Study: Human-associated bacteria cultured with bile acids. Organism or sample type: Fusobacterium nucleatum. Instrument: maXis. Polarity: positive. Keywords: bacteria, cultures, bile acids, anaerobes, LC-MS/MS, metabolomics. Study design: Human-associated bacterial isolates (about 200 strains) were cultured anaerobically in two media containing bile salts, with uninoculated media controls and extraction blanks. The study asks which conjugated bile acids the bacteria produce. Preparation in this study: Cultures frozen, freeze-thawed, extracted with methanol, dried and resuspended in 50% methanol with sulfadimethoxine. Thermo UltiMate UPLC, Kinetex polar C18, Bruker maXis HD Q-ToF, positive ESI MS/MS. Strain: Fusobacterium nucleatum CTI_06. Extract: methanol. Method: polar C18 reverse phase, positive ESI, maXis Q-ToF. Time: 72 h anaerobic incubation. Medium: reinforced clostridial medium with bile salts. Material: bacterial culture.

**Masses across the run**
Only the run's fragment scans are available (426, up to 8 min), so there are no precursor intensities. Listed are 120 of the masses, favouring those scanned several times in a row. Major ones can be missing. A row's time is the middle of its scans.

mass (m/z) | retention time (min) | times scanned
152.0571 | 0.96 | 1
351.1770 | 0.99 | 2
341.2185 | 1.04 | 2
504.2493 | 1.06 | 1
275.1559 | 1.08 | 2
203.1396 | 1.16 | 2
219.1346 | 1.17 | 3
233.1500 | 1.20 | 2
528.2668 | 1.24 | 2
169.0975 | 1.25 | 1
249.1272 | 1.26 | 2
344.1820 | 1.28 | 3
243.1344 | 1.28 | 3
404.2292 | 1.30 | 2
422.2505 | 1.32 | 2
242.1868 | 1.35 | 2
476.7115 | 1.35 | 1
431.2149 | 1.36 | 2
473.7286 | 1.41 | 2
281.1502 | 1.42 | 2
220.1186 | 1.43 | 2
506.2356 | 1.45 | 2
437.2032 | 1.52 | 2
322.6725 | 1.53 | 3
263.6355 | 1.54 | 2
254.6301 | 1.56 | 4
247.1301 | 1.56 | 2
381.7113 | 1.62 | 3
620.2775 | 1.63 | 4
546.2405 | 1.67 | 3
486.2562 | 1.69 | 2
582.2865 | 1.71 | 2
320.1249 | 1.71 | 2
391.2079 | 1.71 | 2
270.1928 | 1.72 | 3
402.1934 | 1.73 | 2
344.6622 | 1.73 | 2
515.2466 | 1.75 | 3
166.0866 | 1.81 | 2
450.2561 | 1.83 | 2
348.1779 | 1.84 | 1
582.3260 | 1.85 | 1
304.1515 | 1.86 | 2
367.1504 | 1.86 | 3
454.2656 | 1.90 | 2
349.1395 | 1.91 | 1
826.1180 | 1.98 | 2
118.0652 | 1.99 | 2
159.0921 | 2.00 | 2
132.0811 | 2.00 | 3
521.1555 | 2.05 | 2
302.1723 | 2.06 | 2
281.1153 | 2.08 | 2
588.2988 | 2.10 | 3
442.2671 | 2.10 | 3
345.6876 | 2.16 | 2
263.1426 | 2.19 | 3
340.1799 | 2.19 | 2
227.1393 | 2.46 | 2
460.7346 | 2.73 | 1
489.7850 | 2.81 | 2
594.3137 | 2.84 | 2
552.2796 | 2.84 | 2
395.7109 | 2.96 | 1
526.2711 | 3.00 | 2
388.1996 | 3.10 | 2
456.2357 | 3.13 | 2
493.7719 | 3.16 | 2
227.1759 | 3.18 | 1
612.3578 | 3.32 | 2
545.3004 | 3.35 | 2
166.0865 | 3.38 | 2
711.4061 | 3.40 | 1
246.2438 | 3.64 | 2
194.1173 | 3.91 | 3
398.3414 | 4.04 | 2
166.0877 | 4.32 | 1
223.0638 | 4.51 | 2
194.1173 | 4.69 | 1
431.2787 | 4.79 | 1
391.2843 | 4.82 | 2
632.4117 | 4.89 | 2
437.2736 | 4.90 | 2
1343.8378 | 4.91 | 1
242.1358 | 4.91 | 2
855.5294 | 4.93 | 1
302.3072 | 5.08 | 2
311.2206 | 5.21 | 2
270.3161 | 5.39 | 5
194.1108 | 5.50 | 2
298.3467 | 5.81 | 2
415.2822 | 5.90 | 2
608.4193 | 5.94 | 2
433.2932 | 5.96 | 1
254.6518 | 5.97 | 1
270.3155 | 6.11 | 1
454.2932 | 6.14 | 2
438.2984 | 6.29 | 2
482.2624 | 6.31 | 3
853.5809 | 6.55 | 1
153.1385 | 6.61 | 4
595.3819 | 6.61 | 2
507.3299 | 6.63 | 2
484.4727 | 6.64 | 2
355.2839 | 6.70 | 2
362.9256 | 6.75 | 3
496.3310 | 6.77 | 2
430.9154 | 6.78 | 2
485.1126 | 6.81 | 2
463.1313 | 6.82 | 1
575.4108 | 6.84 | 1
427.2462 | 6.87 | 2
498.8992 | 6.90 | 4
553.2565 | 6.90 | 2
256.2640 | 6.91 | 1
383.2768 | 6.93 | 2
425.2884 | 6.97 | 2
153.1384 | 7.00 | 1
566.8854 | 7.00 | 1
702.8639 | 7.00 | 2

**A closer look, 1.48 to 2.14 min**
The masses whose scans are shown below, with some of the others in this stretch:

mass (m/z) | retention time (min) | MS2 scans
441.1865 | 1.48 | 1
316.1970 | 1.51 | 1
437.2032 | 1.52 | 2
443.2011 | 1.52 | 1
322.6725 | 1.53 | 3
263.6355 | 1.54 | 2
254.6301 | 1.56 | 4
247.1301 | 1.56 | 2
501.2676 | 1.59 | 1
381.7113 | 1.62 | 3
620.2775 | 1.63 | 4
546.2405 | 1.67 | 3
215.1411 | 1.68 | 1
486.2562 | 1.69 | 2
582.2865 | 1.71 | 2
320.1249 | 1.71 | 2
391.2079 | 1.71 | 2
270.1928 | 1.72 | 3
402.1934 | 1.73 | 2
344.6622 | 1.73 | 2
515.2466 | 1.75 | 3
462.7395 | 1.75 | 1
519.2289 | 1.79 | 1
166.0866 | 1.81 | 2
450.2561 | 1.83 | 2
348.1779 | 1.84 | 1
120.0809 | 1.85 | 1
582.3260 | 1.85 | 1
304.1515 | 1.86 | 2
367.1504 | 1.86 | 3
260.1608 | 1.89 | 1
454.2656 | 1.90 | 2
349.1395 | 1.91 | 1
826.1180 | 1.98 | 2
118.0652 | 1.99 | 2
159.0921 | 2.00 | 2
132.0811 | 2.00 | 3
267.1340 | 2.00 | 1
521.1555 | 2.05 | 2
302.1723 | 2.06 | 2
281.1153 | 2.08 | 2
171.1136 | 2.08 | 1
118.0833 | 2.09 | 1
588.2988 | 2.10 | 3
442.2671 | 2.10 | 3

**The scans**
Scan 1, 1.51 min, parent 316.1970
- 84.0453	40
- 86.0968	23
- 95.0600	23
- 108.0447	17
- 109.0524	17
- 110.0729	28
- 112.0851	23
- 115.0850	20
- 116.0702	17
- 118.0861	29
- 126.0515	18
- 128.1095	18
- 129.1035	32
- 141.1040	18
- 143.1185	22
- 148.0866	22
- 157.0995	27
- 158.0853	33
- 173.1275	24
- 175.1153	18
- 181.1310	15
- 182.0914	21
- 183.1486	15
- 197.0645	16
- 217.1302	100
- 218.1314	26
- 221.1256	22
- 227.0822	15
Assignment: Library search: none. No formula scored well. Fragments with one fitting formula: 143.1185 C7H15N2O+, 116.0702 C5H10NO2+, 108.0447 C6H6NO+, 95.0600 C5H7N2+, 86.0968 C5H12N+, 84.0453 C4H6NO+. Possible markers: 86.0968 (leucine or isoleucine immonium), 84.0453 (glutamate or glutamine fragment).

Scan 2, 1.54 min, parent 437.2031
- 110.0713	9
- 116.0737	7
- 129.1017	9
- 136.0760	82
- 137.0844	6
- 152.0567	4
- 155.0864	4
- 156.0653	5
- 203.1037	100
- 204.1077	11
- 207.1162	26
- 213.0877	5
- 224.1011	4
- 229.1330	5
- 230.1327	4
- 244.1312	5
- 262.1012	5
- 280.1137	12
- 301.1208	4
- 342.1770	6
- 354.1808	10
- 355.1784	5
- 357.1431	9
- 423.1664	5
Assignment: Likely formula C20H28N4O7 ([M+H]+, ion C20H29N4O7+). (p = 0.95).
Assigned peaks: 110.0713 C5H8N3+; 129.1017 C6H13N2O+; 136.0760 C8H10NO+; 155.0864 C12H11+; 156.0653 C7H10NO3+; 203.1037 C8H15N2O4+; 207.1162 C16H15+; 213.0877 C9H13N2O4+; 229.1330 C14H17N2O+; 280.1137 C9H18N3O7+; 355.1784 C19H23N4O3+; 357.1431 C19H21N2O5+

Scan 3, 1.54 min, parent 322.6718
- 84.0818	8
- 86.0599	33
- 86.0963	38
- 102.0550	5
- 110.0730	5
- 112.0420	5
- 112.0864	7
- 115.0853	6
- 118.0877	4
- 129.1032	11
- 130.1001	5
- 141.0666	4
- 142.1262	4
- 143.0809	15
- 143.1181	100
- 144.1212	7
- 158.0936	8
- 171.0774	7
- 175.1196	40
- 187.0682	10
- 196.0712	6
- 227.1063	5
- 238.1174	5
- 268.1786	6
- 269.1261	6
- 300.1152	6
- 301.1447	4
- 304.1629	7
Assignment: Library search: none. No formula scored well. Fragments with one fitting formula: 112.0864 C5H10N3+, 86.0963 C5H12N+, 86.0599 C4H8NO+. Possible markers: 86.0963 (leucine or isoleucine immonium).

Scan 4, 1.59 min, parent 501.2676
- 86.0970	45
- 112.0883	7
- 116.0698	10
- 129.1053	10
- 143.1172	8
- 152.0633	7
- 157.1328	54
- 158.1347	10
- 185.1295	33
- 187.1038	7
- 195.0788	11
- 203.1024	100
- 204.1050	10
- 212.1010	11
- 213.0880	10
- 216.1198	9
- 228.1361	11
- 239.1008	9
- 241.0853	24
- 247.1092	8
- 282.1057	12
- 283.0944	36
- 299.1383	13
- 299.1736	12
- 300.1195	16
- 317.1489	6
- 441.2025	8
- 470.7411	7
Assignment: Likely formula C21H36N6O8 ([M+H]+, ion C21H37N6O8+). (p = 0.95).
Assigned peaks: 86.0970 C5H12N+; 116.0698 C5H10NO2+; 143.1172 C7H15N2O+; 157.1328 C8H17N2O+; 185.1295 C9H17N2O2+; 195.0788 C12H9N3+•; 203.1024 C8H15N2O4+; 241.0853 C15H13O3+; 299.1736 C18H23N2O2+; 300.1195 C12H18N3O6+

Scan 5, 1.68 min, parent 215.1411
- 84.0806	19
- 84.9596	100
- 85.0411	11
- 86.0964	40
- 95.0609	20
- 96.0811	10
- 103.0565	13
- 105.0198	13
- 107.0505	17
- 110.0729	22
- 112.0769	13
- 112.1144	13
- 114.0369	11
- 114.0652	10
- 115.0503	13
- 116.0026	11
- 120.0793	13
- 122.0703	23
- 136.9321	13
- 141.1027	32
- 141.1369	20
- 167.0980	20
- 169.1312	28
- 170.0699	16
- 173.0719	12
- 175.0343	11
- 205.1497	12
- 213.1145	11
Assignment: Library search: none. No formula scored well. Fragments with one fitting formula: 141.1027 C7H13N2O+, 115.0503 C4H7N2O2+, 96.0811 C6H10N+, 95.0609 C5H7N2+.

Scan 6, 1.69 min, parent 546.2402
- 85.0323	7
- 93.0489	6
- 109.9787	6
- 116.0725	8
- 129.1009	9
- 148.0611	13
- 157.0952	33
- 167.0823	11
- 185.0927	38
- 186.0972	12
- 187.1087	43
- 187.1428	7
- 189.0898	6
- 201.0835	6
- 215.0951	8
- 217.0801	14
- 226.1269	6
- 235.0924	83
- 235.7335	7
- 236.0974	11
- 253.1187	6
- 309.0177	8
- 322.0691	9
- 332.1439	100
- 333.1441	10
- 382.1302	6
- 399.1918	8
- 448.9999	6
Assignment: Likely formula C22H35N5O11 ([M+H]+, ion C22H36N5O11+). (p = 0.93). Likely class: Polypeptides.
Assigned peaks: 167.0823 C8H11N2O2+; 185.0927 C8H13N2O3+; 187.1087 C8H15N2O3+; 217.0801 C6H11N5O4+•; 235.0924 C8H15N2O6+; 253.1187 C12H17N2O4+; 332.1439 C13H22N3O7+; 333.1441 C17H21N2O5+
Possible structures for C22H35N5O11 [M+H]+ (probability): CC(C)C(NC(=O)C(N)CC(=O)O)C(=O)N1CCCC1C(=O)NC(CO)C(=O)NC(CCC(=O)O)C(=O)O (in silico) (22%); other (78%)

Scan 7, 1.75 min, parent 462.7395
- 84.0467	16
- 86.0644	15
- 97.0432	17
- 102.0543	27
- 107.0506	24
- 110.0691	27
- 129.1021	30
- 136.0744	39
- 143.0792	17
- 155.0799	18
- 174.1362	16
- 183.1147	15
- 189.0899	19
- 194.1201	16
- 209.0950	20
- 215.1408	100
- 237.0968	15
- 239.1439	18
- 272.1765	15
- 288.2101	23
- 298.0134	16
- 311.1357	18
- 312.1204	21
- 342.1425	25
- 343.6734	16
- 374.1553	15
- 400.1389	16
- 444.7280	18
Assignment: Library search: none. No formula scored well. Precursor loses H2O to 444.7280. Fragments with one fitting formula: 102.0543 C4H8NO2+.

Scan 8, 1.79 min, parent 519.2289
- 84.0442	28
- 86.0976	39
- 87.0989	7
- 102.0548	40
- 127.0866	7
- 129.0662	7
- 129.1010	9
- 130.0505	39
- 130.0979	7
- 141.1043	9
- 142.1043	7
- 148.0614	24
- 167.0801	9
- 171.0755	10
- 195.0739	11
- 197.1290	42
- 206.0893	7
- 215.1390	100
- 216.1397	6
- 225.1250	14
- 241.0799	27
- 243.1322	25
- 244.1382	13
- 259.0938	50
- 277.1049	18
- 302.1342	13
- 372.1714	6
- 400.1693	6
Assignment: Likely formula C21H34N4O11 ([M+H]+, ion C21H35N4O11+). (p = 0.96).
Assigned peaks: 84.0442 C4H6NO+; 102.0548 C4H8NO2+; 127.0866 C6H11N2O+; 129.0662 C5H9N2O2+; 130.0505 C5H8NO3+; 130.0979 C5H12N3O+; 148.0614 C5H10NO4+; 171.0755 C7H11N2O3+; 197.1290 C10H17N2O2+; 215.1390 C10H19N2O3+; 225.1250 C14H15N3+•; 259.0938 C10H15N2O6+; 277.1049 C13H15N3O4+•; 302.1342 C12H20N3O6+
Possible structures for C21H34N4O11 [M+H]+ (probability): CC(C)CC(NC(=O)C(N)CCC(=O)O)C(=O)NC(CCC(=O)O)C(=O)NC(CCC(=O)O)C(=O)O (in silico) (15%); other (85%)

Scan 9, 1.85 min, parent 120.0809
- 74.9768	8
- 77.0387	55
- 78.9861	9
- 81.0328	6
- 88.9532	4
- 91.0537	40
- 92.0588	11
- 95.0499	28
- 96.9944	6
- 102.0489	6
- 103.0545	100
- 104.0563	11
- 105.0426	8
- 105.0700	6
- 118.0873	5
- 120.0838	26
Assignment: Ion formula C8H10N+; adduct and structure open. (p = 1.00).
Assigned peaks: 77.0387 C6H5+; 91.0537 C7H7+; 103.0545 C8H7+

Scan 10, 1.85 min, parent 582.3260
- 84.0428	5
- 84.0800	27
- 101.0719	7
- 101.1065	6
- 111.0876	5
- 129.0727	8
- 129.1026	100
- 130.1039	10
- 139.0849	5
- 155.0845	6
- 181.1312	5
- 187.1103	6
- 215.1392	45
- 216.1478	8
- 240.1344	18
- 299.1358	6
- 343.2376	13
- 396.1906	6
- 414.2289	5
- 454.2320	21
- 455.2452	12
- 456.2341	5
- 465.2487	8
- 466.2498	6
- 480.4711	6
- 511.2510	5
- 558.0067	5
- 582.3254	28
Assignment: Likely formula C26H43N7O8 ([M+H]+, ion C26H44N7O8+). (p = 0.79).
Assigned peaks: 84.0800 C5H10N+; 101.0719 C4H9N2O+; 101.1065 C5H13N2+; 129.1026 C6H13N2O+; 215.1392 C10H19N2O3+; 240.1344 C11H18N3O3+; 299.1358 C12H19N4O5+; 343.2376 C21H31N2O2+; 511.2510 C22H35N6O8+; 582.3254 C26H44N7O8+ (precursor)
Possible structures for C26H43N7O8 [M+H]+ (probability): CC(C)C(NC(=O)C1CCCN1C(=O)C(CCCCN)NC(=O)C(CCC(N)=O)NC(=O)C1CCC(=O)N1)C(=O)O (in silico) (14%); other (86%)

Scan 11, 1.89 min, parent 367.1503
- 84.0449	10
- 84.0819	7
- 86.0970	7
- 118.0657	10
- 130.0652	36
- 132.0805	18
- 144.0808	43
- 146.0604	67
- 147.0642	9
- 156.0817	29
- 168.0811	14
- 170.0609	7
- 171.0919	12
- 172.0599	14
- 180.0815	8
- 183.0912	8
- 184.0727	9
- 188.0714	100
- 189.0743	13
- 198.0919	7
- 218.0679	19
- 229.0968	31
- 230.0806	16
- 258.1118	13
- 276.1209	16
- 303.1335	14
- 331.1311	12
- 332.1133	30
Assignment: [M+H]+ of C17H22N2O7. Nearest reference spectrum 1-beta-D-Glucopyranosyl-L-tryptophan, NC(Cc1cn(C2OC(CO)C(O)C(O)C2O)c2ccccc12)C(=O)O; the fit is partial, so an isomer is as likely.
Assigned peaks: 118.0657 C8H8N+; 130.0652 C9H8N+; 132.0805 C9H10N+; 144.0808 C10H10N+; 146.0604 C9H8NO+; 156.0817 C11H10N+; 168.0811 C12H10N+; 170.0609 C11H8NO+; 172.0599 C7H10NO4+; 180.0815 C13H10N+; 183.0912 C12H11N2+; 188.0714 C11H10NO2+; 198.0919 C13H12NO+; 218.0679 C11H10N2O3+•; 229.0968 C13H13N2O2+; 230.0806 C13H12NO3+; 258.1118 C15H16NO3+; 303.1335 C16H19N2O4+; 332.1133 C17H18NO6+

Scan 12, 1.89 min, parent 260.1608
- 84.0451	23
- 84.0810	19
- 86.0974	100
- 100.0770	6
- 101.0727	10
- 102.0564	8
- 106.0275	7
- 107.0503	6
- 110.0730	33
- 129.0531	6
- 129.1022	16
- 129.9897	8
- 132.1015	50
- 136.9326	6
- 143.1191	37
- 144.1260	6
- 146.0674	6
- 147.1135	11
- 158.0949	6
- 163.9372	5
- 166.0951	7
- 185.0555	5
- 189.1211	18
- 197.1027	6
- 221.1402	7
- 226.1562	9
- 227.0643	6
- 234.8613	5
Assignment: Likely formula C11H21N3O4 ([M+H]+, ion C11H22N3O4+). (p = 0.94). Likely class: Carboxylic acids and derivatives.
Assigned peaks: 84.0451 C4H6NO+; 84.0810 C5H10N+; 86.0974 C5H12N+; 129.1022 C6H13N2O+; 132.1015 C6H14NO2+; 147.1135 C6H15N2O2+
Possible structures for C11H21N3O4 [M+H]+ (probability): Gly-Ala-Ile, CCC(C)C(NC(=O)C(C)NC(=O)CN)C(=O)O (22%); Ala-Gly-Ile, CCC(C)C(NC(=O)CNC(=O)C(C)N)C(=O)O (6%); other (72%)

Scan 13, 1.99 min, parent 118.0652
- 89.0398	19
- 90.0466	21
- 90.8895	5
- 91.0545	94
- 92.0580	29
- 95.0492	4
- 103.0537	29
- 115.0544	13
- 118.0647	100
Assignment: Ion formula C8H8N+; adduct and structure open. (p = 1.00).
Assigned peaks: 90.0466 C7H6+•; 91.0545 C7H7+; 118.0647 C8H8N+ (precursor)

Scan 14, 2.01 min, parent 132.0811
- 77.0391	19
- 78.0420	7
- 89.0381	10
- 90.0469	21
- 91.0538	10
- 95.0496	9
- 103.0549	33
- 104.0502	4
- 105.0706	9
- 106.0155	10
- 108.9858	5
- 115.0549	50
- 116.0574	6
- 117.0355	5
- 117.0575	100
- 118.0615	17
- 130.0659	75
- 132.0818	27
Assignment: Ion formula C9H10N+; adduct and structure open. May be an in-source fragment. (p = 1.00).
Assigned peaks: 77.0391 C6H5+; 89.0381 C7H5+; 90.0469 C7H6+•; 91.0538 C7H7+; 103.0549 C8H7+; 104.0502 C7H6N+; 105.0706 C8H9+; 115.0549 C9H7+; 117.0575 C8H7N+•; 132.0818 C9H10N+ (precursor)

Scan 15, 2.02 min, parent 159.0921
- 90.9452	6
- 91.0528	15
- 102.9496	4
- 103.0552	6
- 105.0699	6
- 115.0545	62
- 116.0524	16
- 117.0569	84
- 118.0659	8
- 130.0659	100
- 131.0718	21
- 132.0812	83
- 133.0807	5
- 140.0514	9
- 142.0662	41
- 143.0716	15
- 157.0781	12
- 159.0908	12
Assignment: Likely formula C10H10N2 ([M+H]+, ion C10H11N2+). (p = 0.93). Likely class: Indoles and derivatives.
Assigned peaks: 103.0552 C8H7+; 105.0699 C8H9+; 115.0545 C9H7+; 117.0569 C8H7N+•; 118.0659 C8H8N+; 130.0659 C9H8N+; 132.0812 C9H10N+; 159.0908 C10H11N2+ (precursor)
Possible structures for C10H10N2 [M+H]+ (probability): 1,2,3,4-tetrahydropyrrolo[2,3-b]indole, c1ccc2c3c([nH]c2c1)NCC3 (39%); 3-(aziridin-2-yl)-1H-indole, c1ccc2c(C3CN3)c[nH]c2c1 (10%); 2-(1H-indol-3-yl)ethanimine, N=CCc1c[nH]c2ccccc12 (6%); other (45%)

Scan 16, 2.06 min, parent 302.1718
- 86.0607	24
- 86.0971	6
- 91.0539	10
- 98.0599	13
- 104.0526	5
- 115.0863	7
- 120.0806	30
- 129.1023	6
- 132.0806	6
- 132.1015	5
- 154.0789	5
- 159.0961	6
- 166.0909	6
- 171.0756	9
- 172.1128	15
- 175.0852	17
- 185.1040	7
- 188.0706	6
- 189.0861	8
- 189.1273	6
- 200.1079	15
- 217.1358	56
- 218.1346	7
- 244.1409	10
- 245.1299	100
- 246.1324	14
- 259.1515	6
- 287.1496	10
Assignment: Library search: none. No formula scored well. Fragments with one fitting formula: 171.0756 C7H11N2O3+, 132.0806 C9H10N+, 120.0806 C8H10N+, 115.0863 C5H11N2O+, 91.0539 C7H7+, 86.0971 C5H12N+, 86.0607 C4H8NO+. Possible markers: 120.0806 (phenylalanine immonium).

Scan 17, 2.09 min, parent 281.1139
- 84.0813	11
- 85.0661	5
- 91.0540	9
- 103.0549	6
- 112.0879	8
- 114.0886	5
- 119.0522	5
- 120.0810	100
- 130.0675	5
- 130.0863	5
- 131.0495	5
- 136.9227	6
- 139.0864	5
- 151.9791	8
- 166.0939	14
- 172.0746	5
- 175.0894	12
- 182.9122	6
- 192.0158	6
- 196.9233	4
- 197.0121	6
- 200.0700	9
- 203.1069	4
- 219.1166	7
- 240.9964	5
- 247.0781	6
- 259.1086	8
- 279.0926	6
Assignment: Likely formula C13H16N2O5 ([M+H]+, ion C13H17N2O5+). (p = 0.92).
Assigned peaks: 84.0813 C5H10N+; 91.0540 C7H7+; 103.0549 C8H7+; 120.0810 C8H10N+; 130.0863 C6H12NO2+; 131.0495 C9H7O+; 139.0864 C7H11N2O+; 172.0746 C11H10NO+; 200.0700 C12H10NO2+
Possible structures for C13H16N2O5 [M+H]+ (probability): H-phe-asp-oh, NC(Cc1ccccc1)C(=O)NC(CC(=O)O)C(=O)O (39%); Asp-Phe, NC(CC(=O)O)C(=O)NC(Cc1ccccc1)C(=O)O (27%); COC(=O)C(Cc1ccccc1)NC(=O)C(N)C(=O)O (4%); other (30%)

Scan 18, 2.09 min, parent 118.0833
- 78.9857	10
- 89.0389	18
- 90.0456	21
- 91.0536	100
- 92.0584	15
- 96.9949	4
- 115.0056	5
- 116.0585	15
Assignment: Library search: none. No formula scored well.

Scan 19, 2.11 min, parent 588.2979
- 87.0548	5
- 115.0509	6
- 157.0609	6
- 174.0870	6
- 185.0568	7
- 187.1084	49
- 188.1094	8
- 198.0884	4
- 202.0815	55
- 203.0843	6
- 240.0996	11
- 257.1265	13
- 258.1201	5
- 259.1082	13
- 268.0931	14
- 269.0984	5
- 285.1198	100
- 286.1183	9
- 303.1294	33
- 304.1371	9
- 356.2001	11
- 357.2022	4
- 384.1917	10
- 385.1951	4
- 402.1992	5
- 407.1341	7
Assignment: Likely formula C24H41N7O10 ([M+H]+, ion C24H42N7O10+). (p = 0.93). Likely class: Carboxylic acids and derivatives.
Assigned peaks: 87.0548 C3H7N2O+; 115.0509 C4H7N2O2+; 157.0609 C6H9N2O3+; 174.0870 C6H12N3O3+; 187.1084 C8H15N2O3+; 202.0815 C7H12N3O4+; 240.0996 C11H10N7+; 258.1201 C9H16N5O4+; 259.1082 C14H15N2O3+; 285.1198 C11H17N4O5+; 286.1183 C15H16N3O3+; 304.1371 C9H18N7O5+; 384.1917 C21H26N3O4+; 402.1992 C16H28N5O7+

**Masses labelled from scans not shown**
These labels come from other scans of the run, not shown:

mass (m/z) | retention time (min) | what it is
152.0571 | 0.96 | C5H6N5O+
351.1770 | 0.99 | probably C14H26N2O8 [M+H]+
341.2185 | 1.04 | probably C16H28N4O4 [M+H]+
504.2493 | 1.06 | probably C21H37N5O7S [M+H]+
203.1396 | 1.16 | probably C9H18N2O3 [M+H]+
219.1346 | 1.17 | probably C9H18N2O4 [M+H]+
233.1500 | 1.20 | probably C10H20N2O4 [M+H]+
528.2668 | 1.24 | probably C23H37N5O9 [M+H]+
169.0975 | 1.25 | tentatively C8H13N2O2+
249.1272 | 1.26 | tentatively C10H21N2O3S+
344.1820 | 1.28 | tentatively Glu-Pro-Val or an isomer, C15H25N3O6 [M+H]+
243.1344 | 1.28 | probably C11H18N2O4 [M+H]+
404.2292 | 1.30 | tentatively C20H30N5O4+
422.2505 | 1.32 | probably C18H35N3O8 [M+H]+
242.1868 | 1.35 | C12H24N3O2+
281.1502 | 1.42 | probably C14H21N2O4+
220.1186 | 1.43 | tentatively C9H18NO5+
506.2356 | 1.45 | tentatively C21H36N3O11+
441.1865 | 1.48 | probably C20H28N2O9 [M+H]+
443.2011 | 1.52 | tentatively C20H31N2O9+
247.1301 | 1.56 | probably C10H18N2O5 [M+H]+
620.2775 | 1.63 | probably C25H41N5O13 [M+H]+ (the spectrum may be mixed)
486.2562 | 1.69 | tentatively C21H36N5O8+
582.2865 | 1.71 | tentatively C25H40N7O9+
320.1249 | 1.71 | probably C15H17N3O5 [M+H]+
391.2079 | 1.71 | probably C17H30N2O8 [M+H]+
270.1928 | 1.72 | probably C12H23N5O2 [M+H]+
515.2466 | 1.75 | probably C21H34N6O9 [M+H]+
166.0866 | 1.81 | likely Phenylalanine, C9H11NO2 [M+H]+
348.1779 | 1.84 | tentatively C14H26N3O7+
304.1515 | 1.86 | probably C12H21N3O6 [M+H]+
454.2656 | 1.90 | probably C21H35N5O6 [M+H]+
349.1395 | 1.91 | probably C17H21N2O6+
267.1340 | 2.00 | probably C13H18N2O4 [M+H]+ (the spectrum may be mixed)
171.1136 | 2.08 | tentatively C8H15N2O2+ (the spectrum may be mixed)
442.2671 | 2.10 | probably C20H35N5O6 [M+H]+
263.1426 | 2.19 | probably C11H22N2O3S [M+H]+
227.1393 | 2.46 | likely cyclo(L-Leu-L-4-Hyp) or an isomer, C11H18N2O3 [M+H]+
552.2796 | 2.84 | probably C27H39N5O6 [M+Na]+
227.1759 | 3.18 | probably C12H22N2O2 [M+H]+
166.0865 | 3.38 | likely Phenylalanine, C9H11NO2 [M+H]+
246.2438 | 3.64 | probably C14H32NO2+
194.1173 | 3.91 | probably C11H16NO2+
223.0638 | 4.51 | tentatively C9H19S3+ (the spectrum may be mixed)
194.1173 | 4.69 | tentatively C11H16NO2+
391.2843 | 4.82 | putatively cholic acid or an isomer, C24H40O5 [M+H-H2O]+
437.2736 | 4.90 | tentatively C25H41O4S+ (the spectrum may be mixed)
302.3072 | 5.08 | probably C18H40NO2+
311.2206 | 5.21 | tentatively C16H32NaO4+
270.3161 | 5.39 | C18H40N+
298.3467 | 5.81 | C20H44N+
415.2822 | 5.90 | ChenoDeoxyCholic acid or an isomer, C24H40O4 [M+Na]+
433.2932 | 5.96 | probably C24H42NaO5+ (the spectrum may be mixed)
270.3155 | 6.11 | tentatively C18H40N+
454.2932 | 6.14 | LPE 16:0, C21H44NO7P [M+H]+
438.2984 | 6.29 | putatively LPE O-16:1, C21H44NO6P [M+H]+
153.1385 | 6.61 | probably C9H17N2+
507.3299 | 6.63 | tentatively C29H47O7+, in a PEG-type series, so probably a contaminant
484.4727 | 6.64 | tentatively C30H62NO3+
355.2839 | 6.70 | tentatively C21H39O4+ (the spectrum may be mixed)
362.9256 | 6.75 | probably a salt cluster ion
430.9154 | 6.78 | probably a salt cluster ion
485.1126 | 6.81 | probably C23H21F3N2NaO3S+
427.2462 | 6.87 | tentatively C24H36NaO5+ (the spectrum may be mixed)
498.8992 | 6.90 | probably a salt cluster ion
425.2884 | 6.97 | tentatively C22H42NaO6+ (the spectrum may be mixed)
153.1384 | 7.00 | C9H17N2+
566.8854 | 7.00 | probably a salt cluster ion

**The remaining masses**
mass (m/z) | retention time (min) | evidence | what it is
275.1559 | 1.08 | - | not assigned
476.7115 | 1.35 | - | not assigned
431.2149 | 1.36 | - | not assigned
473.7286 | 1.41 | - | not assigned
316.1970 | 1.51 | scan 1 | not assigned
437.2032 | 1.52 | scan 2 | probably C20H28N4O7 [M+H]+
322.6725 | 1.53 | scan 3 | not assigned
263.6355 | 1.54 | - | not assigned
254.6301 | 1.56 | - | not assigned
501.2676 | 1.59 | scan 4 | probably C21H36N6O8 [M+H]+
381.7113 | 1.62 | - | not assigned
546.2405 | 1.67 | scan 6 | probably C22H35N5O11 [M+H]+
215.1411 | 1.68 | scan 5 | not assigned
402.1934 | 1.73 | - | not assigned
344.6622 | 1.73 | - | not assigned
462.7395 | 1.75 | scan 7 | not assigned
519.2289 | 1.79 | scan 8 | probably C21H34N4O11 [M+H]+
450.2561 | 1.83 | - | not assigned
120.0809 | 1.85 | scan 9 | C8H10N+
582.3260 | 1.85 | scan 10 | probably C26H43N7O8 [M+H]+
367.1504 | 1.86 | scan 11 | tentatively 1-beta-D-Glucopyranosyl-L-tryptophan or an isomer, C17H22N2O7 [M+H]+
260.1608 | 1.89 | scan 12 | probably C11H21N3O4 [M+H]+
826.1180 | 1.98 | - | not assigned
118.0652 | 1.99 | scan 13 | C8H8N+
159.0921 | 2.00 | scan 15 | probably C10H10N2 [M+H]+
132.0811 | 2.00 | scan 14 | C9H10N+
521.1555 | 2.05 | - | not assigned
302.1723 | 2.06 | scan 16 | not assigned
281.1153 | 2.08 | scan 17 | probably C13H16N2O5 [M+H]+
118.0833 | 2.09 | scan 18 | not assigned
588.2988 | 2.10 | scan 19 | probably C24H41N7O10 [M+H]+
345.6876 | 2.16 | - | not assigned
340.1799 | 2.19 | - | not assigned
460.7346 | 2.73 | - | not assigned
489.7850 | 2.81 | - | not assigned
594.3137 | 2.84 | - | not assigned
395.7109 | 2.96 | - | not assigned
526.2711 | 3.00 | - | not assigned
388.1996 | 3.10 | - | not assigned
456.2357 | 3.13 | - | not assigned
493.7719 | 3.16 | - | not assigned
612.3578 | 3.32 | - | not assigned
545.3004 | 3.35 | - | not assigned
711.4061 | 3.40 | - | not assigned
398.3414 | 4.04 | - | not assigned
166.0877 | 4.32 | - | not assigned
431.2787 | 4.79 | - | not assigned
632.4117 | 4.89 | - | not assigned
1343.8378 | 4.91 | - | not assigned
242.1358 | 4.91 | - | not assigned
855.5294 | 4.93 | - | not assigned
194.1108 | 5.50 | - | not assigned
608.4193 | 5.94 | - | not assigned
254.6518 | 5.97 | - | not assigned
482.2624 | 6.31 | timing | probably [M+2Na-H]+ of the molecule that gives 438.2984 (putatively LPE O-16:1)
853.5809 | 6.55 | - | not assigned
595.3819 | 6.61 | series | probably an ethoxylated polymer, one of a series 44.026 Da apart in neutral mass
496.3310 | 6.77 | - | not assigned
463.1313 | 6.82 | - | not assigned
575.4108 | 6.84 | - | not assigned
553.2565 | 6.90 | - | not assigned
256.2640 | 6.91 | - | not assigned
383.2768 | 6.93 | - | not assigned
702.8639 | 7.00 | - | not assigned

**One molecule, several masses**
- At 6.29 min, 2 masses probably come from one molecule, putatively LPE O-16:1 (C21H44NO6P): 438.2984 [M+H]+ and 482.2624 [M+2Na-H]+.